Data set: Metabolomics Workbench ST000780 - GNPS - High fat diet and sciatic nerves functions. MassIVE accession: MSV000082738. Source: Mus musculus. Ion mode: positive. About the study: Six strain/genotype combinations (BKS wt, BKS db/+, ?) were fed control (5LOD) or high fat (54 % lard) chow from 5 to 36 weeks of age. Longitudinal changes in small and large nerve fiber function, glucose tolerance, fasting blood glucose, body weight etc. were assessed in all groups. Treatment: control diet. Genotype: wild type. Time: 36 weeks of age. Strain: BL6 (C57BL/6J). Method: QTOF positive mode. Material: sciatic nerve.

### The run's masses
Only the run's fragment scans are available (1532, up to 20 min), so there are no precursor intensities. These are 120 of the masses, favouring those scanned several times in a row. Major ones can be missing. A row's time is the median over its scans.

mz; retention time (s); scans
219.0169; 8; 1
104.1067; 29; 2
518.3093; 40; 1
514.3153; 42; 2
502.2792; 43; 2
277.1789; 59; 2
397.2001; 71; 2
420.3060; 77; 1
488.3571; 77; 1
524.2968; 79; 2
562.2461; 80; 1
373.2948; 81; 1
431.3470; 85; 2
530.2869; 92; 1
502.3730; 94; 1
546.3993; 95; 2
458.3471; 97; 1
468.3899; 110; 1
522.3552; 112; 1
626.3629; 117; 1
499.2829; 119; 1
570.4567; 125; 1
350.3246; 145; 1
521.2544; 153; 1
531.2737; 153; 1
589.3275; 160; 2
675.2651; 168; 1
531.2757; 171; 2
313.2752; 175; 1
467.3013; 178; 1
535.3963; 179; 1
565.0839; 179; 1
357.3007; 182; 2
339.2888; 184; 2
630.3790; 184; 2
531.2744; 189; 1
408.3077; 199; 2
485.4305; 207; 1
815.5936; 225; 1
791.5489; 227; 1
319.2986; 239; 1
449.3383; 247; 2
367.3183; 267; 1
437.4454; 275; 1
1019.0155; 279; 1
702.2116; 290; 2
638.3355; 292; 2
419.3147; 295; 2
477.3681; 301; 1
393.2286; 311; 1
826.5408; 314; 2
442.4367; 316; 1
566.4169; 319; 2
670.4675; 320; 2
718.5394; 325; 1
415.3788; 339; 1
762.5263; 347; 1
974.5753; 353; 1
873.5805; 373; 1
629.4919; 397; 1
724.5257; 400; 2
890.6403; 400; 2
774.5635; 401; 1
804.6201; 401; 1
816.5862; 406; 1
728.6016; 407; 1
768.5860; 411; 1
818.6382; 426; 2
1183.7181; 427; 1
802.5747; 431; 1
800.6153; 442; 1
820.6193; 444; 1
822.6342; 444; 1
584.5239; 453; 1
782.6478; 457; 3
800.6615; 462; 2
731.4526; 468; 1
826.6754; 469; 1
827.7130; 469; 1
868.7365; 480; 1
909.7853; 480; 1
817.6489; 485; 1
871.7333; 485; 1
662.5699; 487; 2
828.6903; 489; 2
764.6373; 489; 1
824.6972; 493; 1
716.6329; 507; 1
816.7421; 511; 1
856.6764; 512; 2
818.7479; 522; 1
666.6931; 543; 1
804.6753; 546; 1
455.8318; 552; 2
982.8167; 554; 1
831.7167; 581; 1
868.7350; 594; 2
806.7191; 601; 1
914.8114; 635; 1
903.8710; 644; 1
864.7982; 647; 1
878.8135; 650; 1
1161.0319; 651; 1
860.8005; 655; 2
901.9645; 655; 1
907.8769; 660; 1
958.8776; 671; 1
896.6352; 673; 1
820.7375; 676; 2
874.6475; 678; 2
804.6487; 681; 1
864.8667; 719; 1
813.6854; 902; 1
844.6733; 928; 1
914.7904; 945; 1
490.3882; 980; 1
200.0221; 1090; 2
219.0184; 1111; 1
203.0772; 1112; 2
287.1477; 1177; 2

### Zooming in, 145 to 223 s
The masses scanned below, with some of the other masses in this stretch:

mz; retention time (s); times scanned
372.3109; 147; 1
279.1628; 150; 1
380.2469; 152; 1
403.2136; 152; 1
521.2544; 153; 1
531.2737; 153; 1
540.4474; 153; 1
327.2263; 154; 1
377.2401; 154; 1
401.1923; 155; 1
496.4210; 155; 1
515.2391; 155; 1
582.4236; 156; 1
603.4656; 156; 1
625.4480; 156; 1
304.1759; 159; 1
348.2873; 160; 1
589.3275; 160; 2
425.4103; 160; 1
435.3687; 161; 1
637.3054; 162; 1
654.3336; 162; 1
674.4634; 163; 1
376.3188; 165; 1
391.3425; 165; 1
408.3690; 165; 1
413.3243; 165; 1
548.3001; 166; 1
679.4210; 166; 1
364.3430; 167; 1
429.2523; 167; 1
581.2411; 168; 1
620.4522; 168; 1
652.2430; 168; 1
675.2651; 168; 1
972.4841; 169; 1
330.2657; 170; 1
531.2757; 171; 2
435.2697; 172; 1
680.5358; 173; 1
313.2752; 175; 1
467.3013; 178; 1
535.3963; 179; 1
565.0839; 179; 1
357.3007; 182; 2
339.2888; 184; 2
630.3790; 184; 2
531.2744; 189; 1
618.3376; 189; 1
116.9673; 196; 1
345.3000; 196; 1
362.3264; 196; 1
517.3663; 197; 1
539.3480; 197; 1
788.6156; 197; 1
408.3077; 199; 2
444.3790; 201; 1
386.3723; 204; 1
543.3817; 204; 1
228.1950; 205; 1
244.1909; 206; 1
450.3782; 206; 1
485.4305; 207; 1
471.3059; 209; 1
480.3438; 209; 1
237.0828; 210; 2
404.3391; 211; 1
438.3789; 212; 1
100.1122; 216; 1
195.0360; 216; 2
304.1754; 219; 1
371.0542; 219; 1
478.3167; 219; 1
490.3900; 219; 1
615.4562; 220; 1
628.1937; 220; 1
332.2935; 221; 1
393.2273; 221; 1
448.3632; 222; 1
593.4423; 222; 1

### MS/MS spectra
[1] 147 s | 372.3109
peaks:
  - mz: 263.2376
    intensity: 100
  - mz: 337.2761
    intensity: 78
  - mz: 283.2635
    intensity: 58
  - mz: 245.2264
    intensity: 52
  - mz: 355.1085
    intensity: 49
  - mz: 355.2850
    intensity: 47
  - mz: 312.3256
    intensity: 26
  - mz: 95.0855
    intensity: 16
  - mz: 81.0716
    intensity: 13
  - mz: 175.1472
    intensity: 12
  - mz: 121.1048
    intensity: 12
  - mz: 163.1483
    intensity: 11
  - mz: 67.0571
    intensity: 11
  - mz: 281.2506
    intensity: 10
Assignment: Losses from the precursor: NH3 to 355.2850, H2O + NH3 to 337.2761, C3H9NO2 to 281.2506. Formula candidates: C21H42NO4+ 0.89. Assuming C21H42NO4+: fragments: 355.2850 C21H39O4+, 337.2761 C21H37O3+, 283.2635 C18H35O2+, 263.2376 C18H31O+, 245.2264 C18H29+, 175.1472 C13H19+, 163.1483 C12H19+, 95.0855 C7H11+.

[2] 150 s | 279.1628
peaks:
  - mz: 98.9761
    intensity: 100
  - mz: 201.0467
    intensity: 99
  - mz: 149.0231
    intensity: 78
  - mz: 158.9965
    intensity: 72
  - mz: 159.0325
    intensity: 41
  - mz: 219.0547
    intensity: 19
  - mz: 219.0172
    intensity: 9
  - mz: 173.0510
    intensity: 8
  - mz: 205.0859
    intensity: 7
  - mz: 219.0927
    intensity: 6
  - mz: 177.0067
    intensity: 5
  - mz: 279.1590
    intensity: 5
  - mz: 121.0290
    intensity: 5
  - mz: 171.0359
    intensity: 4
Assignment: Probably not a sample metabolite as such: calcium adduct ion, CaC13H28O2Na+. Confidence 0.75.

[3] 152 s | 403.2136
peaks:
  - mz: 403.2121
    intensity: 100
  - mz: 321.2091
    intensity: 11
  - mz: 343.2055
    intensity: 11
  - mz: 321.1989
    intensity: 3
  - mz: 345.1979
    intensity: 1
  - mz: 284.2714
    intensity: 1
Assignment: Formula candidates: C23H32ClN2O2+ 0.17.

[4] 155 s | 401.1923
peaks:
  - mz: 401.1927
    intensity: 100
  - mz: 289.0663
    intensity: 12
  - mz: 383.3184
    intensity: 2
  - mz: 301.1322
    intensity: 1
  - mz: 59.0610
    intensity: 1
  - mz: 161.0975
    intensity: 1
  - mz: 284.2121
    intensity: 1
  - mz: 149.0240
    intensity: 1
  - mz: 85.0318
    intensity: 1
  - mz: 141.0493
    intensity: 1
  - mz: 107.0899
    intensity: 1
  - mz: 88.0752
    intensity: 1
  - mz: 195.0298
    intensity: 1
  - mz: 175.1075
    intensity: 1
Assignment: Best ion formula, uncertain: C21H30NaO6+. A better scan would help confirm this. Confidence 0.69.
Peak formulas, by exact mass:
m/z 149.0240 C8H5O3+
m/z 161.0975 C11H13O+
m/z 195.0298 C9H7O5+
m/z 289.0663 C13H14NaO6+
m/z 401.1927 C21H30NaO6+ precursor
Structure candidates for C21H30O6 [M+Na]+, most likely first:
0.14 CCCCCCCCCC(=CC1=C(C)C(=O)C(OC)=C(OC)C1=O)C(=O)O
0.86 not listed

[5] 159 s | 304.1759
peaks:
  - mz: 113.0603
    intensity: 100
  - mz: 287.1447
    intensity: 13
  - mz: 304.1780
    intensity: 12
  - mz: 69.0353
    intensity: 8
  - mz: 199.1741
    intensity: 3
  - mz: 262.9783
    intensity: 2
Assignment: Formula candidates: C14H26NO6+ 0.25.

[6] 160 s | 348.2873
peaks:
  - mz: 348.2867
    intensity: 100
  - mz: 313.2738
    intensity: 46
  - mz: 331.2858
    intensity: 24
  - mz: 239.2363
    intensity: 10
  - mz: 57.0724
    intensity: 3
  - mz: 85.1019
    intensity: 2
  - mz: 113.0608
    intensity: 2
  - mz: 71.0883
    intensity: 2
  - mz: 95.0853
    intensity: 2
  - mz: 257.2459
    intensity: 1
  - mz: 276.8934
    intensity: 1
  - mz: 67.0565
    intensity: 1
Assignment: A weak lead: NAE 18:1, C20H39NO2, [M+Na]+. Another ion of the same compound would help confirm this. Confidence 0.59.
Peak formulas, by exact mass:
m/z 85.1019 C6H13+
m/z 113.0608 C6H9O2+
m/z 239.2363 C16H31O+
m/z 348.2867 C20H39NNaO2+ precursor

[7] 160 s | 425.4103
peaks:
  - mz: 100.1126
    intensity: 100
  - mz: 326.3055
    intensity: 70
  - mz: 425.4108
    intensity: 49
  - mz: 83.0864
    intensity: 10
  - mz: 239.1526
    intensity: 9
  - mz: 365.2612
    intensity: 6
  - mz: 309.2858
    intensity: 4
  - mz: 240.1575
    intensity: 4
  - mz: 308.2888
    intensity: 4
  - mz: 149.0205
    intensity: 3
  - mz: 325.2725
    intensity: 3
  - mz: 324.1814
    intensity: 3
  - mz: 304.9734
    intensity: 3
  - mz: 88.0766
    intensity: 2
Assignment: Ion formula C26H53N2O2+; adduct and structure open. Confidence 0.93. Likely class: Fatty Acyls.
Peak formulas, by exact mass:
m/z 83.0864 C6H11+
m/z 100.1126 C6H14N+
m/z 326.3055 C20H40NO2+ loss of C6H13N
m/z 425.4108 C26H53N2O2+ precursor

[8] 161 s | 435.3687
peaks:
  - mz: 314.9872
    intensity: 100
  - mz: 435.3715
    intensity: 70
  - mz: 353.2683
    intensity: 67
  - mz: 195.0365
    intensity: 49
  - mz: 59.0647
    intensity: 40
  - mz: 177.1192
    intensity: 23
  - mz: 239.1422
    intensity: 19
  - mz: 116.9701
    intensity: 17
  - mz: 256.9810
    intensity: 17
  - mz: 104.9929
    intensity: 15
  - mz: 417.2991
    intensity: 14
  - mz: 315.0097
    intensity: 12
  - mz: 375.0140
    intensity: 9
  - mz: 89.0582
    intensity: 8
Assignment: Ion formula C24H51O6+; adduct and structure open. A better scan would help confirm this. Much of the strong signal is not assigned to this ion.

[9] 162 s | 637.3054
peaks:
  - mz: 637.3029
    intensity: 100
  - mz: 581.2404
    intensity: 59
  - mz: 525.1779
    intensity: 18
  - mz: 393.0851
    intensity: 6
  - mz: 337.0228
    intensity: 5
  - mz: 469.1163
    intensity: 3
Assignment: Best ion formula, uncertain: C33H51O8P2+. Another ion of the same compound would help confirm this. Confidence 0.76.
Peak formulas, by exact mass:
m/z 393.0851 C15H23O8P2+
m/z 469.1163 C21H27O8P2+
m/z 525.1779 C25H35O8P2+
m/z 581.2404 C29H43O8P2+ loss of C4H8
m/z 637.3029 C33H51O8P2+ precursor

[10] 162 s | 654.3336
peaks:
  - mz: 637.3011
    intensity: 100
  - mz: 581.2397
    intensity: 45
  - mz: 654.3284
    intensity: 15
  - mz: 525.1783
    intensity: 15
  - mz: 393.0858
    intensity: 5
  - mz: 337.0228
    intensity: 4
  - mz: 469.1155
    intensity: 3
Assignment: [M+NH4]+ of C33H50O8P2; best candidate, uncertain: CC(C)(C)c1ccc(OP2(=O)OCC3(CO2)COP(=O)(Oc2ccc(C(C)(C)C)cc2C(C)(C)C)OC3)c(C(C)(C)C)c1. Confidence 0.63.
Peak formulas, by exact mass:
m/z 393.0858 C15H23O8P2+
m/z 525.1783 C25H35O8P2+
m/z 581.2397 C29H43O8P2+ loss of C4H11N
m/z 637.3011 C33H51O8P2+ loss of NH3
m/z 654.3284 C33H54NO8P2+ precursor
Structure candidates for C33H50O8P2 [M+NH4]+, most likely first:
0.63 CC(C)(C)c1ccc(OP2(=O)OCC3(CO2)COP(=O)(Oc2ccc(C(C)(C)C)cc2C(C)(C)C)OC3)c(C(C)(C)C)c1
0.37 not listed

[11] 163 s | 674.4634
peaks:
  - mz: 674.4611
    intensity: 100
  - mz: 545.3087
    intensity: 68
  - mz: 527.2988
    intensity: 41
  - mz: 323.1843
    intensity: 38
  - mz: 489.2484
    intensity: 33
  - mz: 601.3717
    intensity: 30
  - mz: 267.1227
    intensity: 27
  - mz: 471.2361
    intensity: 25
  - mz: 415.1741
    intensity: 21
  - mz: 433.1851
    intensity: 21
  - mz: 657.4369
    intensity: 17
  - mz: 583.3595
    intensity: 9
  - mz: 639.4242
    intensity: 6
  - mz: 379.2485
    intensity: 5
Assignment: [M+NH4]+ of C39H60O8, probably CC(C)(C)c1cc(CCC(=O)OCC(CO)(CO)COC(=O)CCc2cc(C(C)(C)C)c(O)c(C(C)(C)C)c2)cc(C(C)(C)C)c1O. Confidence 0.71. Likely class: Benzene and substituted derivatives.
Peak formulas, by exact mass:
m/z 267.1227 C14H19O5+
m/z 323.1843 C18H27O5+
m/z 379.2485 C22H35O5+
m/z 433.1851 C23H29O8+
m/z 489.2484 C27H37O8+
m/z 545.3087 C31H45O8+
m/z 601.3717 C35H53O8+ loss of C4H11N
m/z 639.4242 C39H59O7+ loss of H2O + NH3
m/z 657.4369 C39H61O8+ loss of NH3
m/z 674.4611 C39H64NO8+ precursor
Structure candidates for C39H60O8 [M+NH4]+, most likely first:
0.71 CC(C)(C)c1cc(CCC(=O)OCC(CO)(CO)COC(=O)CCc2cc(C(C)(C)C)c(O)c(C(C)(C)C)c2)cc(C(C)(C)C)c1O
0.29 not listed

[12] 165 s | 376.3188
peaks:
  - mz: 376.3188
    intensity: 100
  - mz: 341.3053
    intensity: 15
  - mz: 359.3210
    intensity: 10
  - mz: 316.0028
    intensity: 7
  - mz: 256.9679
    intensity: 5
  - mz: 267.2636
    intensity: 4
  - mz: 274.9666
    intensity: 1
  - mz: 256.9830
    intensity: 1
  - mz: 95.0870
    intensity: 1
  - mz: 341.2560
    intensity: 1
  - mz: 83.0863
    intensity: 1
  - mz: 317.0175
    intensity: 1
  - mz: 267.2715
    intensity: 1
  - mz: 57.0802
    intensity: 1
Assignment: Best ion formula, uncertain: C22H43NNaO2+. Another ion of the same compound would help confirm this.

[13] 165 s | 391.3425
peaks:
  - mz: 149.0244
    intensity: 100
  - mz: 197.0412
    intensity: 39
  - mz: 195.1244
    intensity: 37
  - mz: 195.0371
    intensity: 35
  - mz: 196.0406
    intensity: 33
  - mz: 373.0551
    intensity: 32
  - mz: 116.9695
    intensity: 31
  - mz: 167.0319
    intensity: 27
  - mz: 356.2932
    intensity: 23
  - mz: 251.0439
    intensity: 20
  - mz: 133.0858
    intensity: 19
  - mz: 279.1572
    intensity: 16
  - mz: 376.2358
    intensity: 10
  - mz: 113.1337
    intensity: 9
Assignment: Ion formula C22H47O5+; adduct and structure open. A better scan would help confirm this.

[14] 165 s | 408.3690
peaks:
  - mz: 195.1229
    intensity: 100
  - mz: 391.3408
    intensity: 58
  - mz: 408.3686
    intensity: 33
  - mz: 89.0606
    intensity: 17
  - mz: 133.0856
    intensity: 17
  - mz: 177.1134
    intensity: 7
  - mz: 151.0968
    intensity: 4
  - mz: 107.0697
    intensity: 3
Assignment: Tentatively 2-[2-[2-(2-tetradecoxyethoxy)ethoxy]ethoxy]ethanol, CCCCCCCCCCCCCCOCCOCCOCCOCCO or a related isomer (C22H46O5, [M+NH4]+). Confidence 0.51. Likely class: Organooxygen compounds.
Peak formulas, by exact mass:
m/z 151.0968 C6H15O4+
m/z 195.1229 C8H19O5+
m/z 391.3408 C22H47O5+ loss of NH3
m/z 408.3686 C22H50NO5+ precursor

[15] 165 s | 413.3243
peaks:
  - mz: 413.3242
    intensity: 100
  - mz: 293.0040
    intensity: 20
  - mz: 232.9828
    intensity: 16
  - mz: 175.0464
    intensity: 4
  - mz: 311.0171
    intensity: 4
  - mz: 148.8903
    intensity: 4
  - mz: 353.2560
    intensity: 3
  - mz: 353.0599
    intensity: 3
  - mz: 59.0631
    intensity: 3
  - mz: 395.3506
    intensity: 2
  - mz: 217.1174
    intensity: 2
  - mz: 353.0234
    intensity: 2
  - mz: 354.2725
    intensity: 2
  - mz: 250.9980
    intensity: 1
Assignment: Elutes with scan 14, and together they fit one molecule, C22H46O5, as [M+NH4]+ there and [M+Na]+ here. So this ion is probably C22H46NaO5+.

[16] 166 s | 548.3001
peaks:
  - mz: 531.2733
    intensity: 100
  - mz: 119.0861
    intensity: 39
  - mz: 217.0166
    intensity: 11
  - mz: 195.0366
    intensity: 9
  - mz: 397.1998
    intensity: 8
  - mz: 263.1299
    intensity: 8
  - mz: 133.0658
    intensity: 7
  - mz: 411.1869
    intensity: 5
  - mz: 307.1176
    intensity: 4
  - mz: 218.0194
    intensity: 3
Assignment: Likely formula C33H38O6 ([M+NH4]+, ion C33H42NO6+). Confidence 0.88.
Peak formulas, by exact mass:
m/z 119.0861 C9H11+
m/z 133.0658 C9H9O+
m/z 307.1176 C16H19O6+
m/z 397.1998 C24H29O5+
m/z 531.2733 C33H39O6+ loss of NH3

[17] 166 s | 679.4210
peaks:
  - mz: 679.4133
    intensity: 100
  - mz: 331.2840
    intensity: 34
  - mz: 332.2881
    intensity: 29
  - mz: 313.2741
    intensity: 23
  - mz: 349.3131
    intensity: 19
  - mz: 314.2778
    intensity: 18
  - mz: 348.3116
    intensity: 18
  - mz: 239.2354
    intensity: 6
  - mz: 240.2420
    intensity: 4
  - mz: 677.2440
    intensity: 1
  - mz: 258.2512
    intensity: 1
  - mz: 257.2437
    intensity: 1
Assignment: Elutes with scan 11, and together they fit one molecule, C39H60O8, as [M+NH4]+ there and [M+Na]+ here. [M+Na]+ of C39H60O8; best candidate, uncertain: CC(C)(C)c1cc(CCC(=O)OCC(CO)(CO)COC(=O)CCc2cc(C(C)(C)C)c(O)c(C(C)(C)C)c2)cc(C(C)(C)C)c1O. Another ion of the same compound would help confirm this. Confidence 0.54.
Peak formulas, by exact mass:
m/z 239.2354 C16H31O+
m/z 313.2741 C19H37O3+
m/z 331.2840 C19H39O4+
m/z 349.3131 C23H41O2+
m/z 679.4133 C39H60NaO8+ precursor

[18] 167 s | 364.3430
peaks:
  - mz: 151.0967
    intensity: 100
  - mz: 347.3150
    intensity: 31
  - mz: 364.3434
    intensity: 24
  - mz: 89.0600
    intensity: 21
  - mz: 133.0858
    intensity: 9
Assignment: [M+NH4]+ of C20H42O4; probably 2-[2-(2-tetradecoxyethoxy)ethoxy]ethanol, CCCCCCCCCCCCCCOCCOCCOCCO or a near isomer. Confidence 0.72. Likely class: Organooxygen compounds.
Peak formulas, by exact mass:
m/z 151.0967 C6H15O4+
m/z 347.3150 C20H43O4+ loss of NH3
m/z 364.3434 C20H46NO4+ precursor

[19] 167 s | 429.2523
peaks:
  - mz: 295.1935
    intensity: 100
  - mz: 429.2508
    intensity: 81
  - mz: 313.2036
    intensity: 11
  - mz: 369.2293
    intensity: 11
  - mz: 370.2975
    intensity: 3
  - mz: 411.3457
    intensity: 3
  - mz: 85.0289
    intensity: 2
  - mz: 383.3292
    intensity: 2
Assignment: Formula candidates: C19H43O6P2+ 0.19.

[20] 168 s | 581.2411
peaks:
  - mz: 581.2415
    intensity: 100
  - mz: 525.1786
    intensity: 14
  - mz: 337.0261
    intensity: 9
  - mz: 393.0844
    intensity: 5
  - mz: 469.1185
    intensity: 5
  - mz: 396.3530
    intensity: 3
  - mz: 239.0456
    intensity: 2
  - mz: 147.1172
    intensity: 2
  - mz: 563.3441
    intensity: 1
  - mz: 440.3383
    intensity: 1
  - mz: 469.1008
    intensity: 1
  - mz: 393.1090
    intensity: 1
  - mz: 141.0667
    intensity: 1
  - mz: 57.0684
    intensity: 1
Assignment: Losses from the precursor: C4H8 to 525.1786. Small ions: 147.1172 C11H15+.

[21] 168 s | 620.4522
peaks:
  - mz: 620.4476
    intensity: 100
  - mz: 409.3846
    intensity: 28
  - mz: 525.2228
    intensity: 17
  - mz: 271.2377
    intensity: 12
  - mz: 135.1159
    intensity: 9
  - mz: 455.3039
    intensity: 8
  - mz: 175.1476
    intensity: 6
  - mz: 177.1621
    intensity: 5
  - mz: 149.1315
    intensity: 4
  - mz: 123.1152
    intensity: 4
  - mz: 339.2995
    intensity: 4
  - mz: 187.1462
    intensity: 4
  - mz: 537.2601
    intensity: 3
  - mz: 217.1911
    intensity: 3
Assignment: Best ion formula, uncertain: C36H62NO7+. Confidence 0.78.
Peak formulas, by exact mass:
m/z 135.1159 C10H15+
m/z 149.1315 C11H17+
m/z 175.1476 C13H19+
m/z 409.3846 C30H49+
m/z 455.3039 C25H43O7+
m/z 620.4476 C36H62NO7+ precursor

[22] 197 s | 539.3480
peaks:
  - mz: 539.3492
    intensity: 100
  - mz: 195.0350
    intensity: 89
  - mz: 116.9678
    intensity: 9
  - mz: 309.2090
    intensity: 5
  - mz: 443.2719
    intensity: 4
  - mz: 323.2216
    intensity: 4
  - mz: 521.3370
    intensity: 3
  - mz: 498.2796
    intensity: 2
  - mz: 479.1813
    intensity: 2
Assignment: Likely formula C27H52N2O5S ([M+Na]+, ion C27H52N2NaO5S+). Another ion of the same compound would help confirm this. Confidence 0.91.
Peak formulas, by exact mass:
m/z 195.0350 C9H9NO2S+•
m/z 309.2090 C15H33O4S+
m/z 539.3492 C27H52N2NaO5S+ precursor

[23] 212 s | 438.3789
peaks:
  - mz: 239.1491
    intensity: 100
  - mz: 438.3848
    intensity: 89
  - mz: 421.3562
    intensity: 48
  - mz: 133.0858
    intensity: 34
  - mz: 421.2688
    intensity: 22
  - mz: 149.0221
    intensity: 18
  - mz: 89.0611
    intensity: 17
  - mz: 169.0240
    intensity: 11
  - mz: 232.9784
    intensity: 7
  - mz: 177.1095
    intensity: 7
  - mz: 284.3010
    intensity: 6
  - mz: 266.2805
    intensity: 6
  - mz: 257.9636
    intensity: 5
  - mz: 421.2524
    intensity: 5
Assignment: Losses from the precursor: NH3 to 421.3562. Small ions: 169.0240 C6H5N2O4+.

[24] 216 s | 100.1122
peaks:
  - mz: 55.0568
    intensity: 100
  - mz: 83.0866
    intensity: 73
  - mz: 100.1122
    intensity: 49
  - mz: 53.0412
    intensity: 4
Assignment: Ion formula C6H14N+; adduct and structure open.

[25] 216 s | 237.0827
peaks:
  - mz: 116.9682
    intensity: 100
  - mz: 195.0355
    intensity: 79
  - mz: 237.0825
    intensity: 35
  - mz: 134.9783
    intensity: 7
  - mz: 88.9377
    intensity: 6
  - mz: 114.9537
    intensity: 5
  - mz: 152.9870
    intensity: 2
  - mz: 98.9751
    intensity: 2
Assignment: Likely inorganic or metal-containing ion. Confidence 0.93.

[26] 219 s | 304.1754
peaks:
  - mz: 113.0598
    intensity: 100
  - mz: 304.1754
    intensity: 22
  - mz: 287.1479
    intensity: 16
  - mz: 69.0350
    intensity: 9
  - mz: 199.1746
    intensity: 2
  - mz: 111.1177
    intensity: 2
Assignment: Tentatively C=C(C)C(=O)OCCOCCOCCOC(=O)C(=C)C or a related isomer (C14H22O6, [M+NH4]+). Confidence 0.52. Likely class: Carboxylic acids and derivatives.
Peak formulas, by exact mass:
m/z 113.0598 C6H9O2+
m/z 287.1479 C14H23O6+ loss of NH3
m/z 304.1754 C14H26NO6+ precursor
Structure candidates for C14H22O6 [M+NH4]+, most likely first:
0.47 C=C(C)C(=O)OCCOCCOCCOC(=O)C(=C)C
0.53 not listed

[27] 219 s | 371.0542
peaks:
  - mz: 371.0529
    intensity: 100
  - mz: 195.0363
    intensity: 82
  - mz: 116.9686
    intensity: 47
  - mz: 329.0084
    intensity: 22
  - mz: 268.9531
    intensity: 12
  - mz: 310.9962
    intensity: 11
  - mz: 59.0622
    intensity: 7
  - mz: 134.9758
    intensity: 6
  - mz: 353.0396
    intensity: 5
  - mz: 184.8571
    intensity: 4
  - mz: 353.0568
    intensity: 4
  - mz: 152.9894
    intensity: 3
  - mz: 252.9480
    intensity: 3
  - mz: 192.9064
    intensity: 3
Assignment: Likely metal adduct ion. Confidence 0.78.

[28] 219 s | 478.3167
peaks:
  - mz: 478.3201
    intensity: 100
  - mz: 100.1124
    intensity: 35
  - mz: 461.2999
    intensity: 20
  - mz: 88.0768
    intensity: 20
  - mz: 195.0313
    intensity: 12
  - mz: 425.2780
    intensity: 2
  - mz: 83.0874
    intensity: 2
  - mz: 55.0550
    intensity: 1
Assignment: Small ions: 100.1124 C6H14N+, 88.0768 C4H10NO+.

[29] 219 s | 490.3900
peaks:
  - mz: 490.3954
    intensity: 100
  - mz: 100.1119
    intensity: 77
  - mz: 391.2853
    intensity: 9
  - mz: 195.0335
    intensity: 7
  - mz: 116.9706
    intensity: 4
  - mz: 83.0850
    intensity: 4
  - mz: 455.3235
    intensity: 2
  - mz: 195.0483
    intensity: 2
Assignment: Small ions: 100.1119 C6H14N+. Formula candidates: C27H56NO4S+ 0.26.

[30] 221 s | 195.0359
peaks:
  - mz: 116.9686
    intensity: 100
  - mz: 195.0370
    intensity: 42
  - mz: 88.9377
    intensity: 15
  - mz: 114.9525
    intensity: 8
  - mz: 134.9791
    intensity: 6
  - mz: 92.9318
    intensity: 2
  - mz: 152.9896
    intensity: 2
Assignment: Likely inorganic or metal-containing ion. Confidence 0.80.

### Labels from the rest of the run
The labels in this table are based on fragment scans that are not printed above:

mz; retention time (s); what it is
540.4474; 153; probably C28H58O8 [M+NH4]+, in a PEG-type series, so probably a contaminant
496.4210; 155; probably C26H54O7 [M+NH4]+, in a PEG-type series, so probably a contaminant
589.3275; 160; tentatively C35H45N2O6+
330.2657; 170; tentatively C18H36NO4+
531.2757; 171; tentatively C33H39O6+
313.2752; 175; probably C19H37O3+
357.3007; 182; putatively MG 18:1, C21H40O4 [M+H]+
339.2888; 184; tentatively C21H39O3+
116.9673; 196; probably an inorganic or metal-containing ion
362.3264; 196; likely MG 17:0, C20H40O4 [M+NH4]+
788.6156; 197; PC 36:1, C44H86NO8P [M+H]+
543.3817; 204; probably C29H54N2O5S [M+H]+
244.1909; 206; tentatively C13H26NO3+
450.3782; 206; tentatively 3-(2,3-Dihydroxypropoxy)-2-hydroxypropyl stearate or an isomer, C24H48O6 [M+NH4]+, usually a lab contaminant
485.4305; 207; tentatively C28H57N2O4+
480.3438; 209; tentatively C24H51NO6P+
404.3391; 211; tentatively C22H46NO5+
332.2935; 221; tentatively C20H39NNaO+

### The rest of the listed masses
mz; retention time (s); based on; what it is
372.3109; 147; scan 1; unknown
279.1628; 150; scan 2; probably a calcium adduct ion
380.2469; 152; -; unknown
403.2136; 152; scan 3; unknown
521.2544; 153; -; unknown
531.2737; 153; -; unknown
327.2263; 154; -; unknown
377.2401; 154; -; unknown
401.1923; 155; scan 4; tentatively C21H30NaO6+
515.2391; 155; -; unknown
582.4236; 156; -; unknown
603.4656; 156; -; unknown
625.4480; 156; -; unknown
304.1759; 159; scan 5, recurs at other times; unknown (perhaps background, or a peak's tail)
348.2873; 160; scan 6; tentatively NAE 18:1, C20H39NO2 [M+Na]+
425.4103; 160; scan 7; C26H53N2O2+
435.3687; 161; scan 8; probably C24H51O6+ (the spectrum may be mixed)
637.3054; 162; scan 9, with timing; probably [M+H]+ of the molecule that gives 654.3336 (C33H50O8P2), usually a lab contaminant
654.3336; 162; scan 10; tentatively CC(C)(C)c1ccc(OP2(=O)OCC3(CO2)COP(=O)(Oc2ccc(C(C)(C)C)cc2C(C)(C)C)OC3)c(C(C)(C)C)c1, C33H50O8P2 [M+NH4]+, usually a lab contaminant
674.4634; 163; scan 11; likely CC(C)(C)c1cc(CCC(=O)OCC(CO)(CO)COC(=O)CCc2cc(C(C)(C)C)c(O)c(C(C)(C)C)c2)cc(C(C)(C)C)c1O, C39H60O8 [M+NH4]+, usually a lab contaminant
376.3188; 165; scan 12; tentatively C22H43NNaO2+
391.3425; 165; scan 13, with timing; probably [M+H]+ of the molecule that gives 408.3690 (C22H46O5), usually a lab contaminant
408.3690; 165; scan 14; tentatively 2-[2-[2-(2-tetradecoxyethoxy)ethoxy]ethoxy]ethanol or an isomer, C22H46O5 [M+NH4]+, usually a lab contaminant
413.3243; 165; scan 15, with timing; probably [M+Na]+ of the molecule that gives 408.3690 (C22H46O5), usually a lab contaminant
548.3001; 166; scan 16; probably C33H38O6 [M+NH4]+
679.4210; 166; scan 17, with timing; probably [M+Na]+ of the molecule that gives 674.4634 (C39H60O8), usually a lab contaminant
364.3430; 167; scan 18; likely 2-[2-(2-tetradecoxyethoxy)ethoxy]ethanol or an isomer, C20H42O4 [M+NH4]+, usually a lab contaminant
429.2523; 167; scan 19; unknown
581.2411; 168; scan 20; unknown
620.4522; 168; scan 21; tentatively C36H62NO7+
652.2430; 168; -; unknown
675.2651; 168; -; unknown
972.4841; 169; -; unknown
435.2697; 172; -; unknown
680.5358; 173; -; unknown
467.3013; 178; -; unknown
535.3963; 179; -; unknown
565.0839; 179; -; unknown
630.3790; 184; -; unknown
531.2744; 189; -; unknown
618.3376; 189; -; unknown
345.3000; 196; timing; probably [M+H]+ of the molecule that gives 362.3264 (likely MG 17:0)
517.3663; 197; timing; probably [M+H]+ of the molecule that gives 539.3480 (C27H52N2O5S)
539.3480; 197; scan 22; probably C27H52N2O5S [M+Na]+
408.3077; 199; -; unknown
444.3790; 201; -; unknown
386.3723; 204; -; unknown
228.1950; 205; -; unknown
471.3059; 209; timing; probably [M+K]+ of the molecule that gives 450.3782 (C24H48O6), usually a lab contaminant
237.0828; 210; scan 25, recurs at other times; probably an inorganic or metal-containing ion (perhaps background, or a peak's tail)
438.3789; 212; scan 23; unknown
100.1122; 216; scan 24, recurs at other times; probably C6H14N+ (perhaps background, or a peak's tail)
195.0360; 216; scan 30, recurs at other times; probably an inorganic or metal-containing ion (perhaps background, or a peak's tail)
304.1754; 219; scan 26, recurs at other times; tentatively C=C(C)C(=O)OCCOCCOCCOC(=O)C(=C)C or an isomer, C14H22O6 [M+NH4]+, usually a lab contaminant (perhaps background, or a peak's tail)
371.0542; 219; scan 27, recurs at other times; probably a metal adduct ion (perhaps background, or a peak's tail)
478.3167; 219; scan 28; unknown
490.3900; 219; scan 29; unknown
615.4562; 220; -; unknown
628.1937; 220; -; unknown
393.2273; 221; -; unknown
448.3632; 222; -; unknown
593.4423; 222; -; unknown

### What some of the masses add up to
- At 162 s, 2 masses probably come from one molecule, tentatively CC(C)(C)c1ccc(OP2(=O)OCC3(CO2)COP(=O)(Oc2ccc(C(C)(C)C)cc2C(C)(C)C)OC3)c(C(C)(C)C)c1 (C33H50O8P2), usually a lab contaminant: 654.3336 [M+NH4]+ and 637.3054 [M+H]+.
- At 163 s, 2 masses probably come from one molecule, likely CC(C)(C)c1cc(CCC(=O)OCC(CO)(CO)COC(=O)CCc2cc(C(C)(C)C)c(O)c(C(C)(C)C)c2)cc(C(C)(C)C)c1O (C39H60O8), usually a lab contaminant: 674.4634 [M+NH4]+ and 679.4210 [M+Na]+.
- At 165 s, 3 masses probably come from one molecule, tentatively 2-[2-[2-(2-tetradecoxyethoxy)ethoxy]ethoxy]ethanol or an isomer (C22H46O5), usually a lab contaminant: 408.3690 [M+NH4]+, 391.3425 [M+H]+ and 413.3243 [M+Na]+.
- At 196 s, 2 masses probably come from one molecule, likely MG 17:0 (C20H40O4): 362.3264 [M+NH4]+ and 345.3000 [M+H]+.
- At 197 s, 2 masses probably come from one molecule, C27H52N2O5S: 539.3480 [M+Na]+ and 517.3663 [M+H]+.
- At 206 s, 2 masses probably come from one molecule, tentatively 3-(2,3-Dihydroxypropoxy)-2-hydroxypropyl stearate or an isomer (C24H48O6), usually a lab contaminant: 450.3782 [M+NH4]+ and 471.3059 [M+K]+.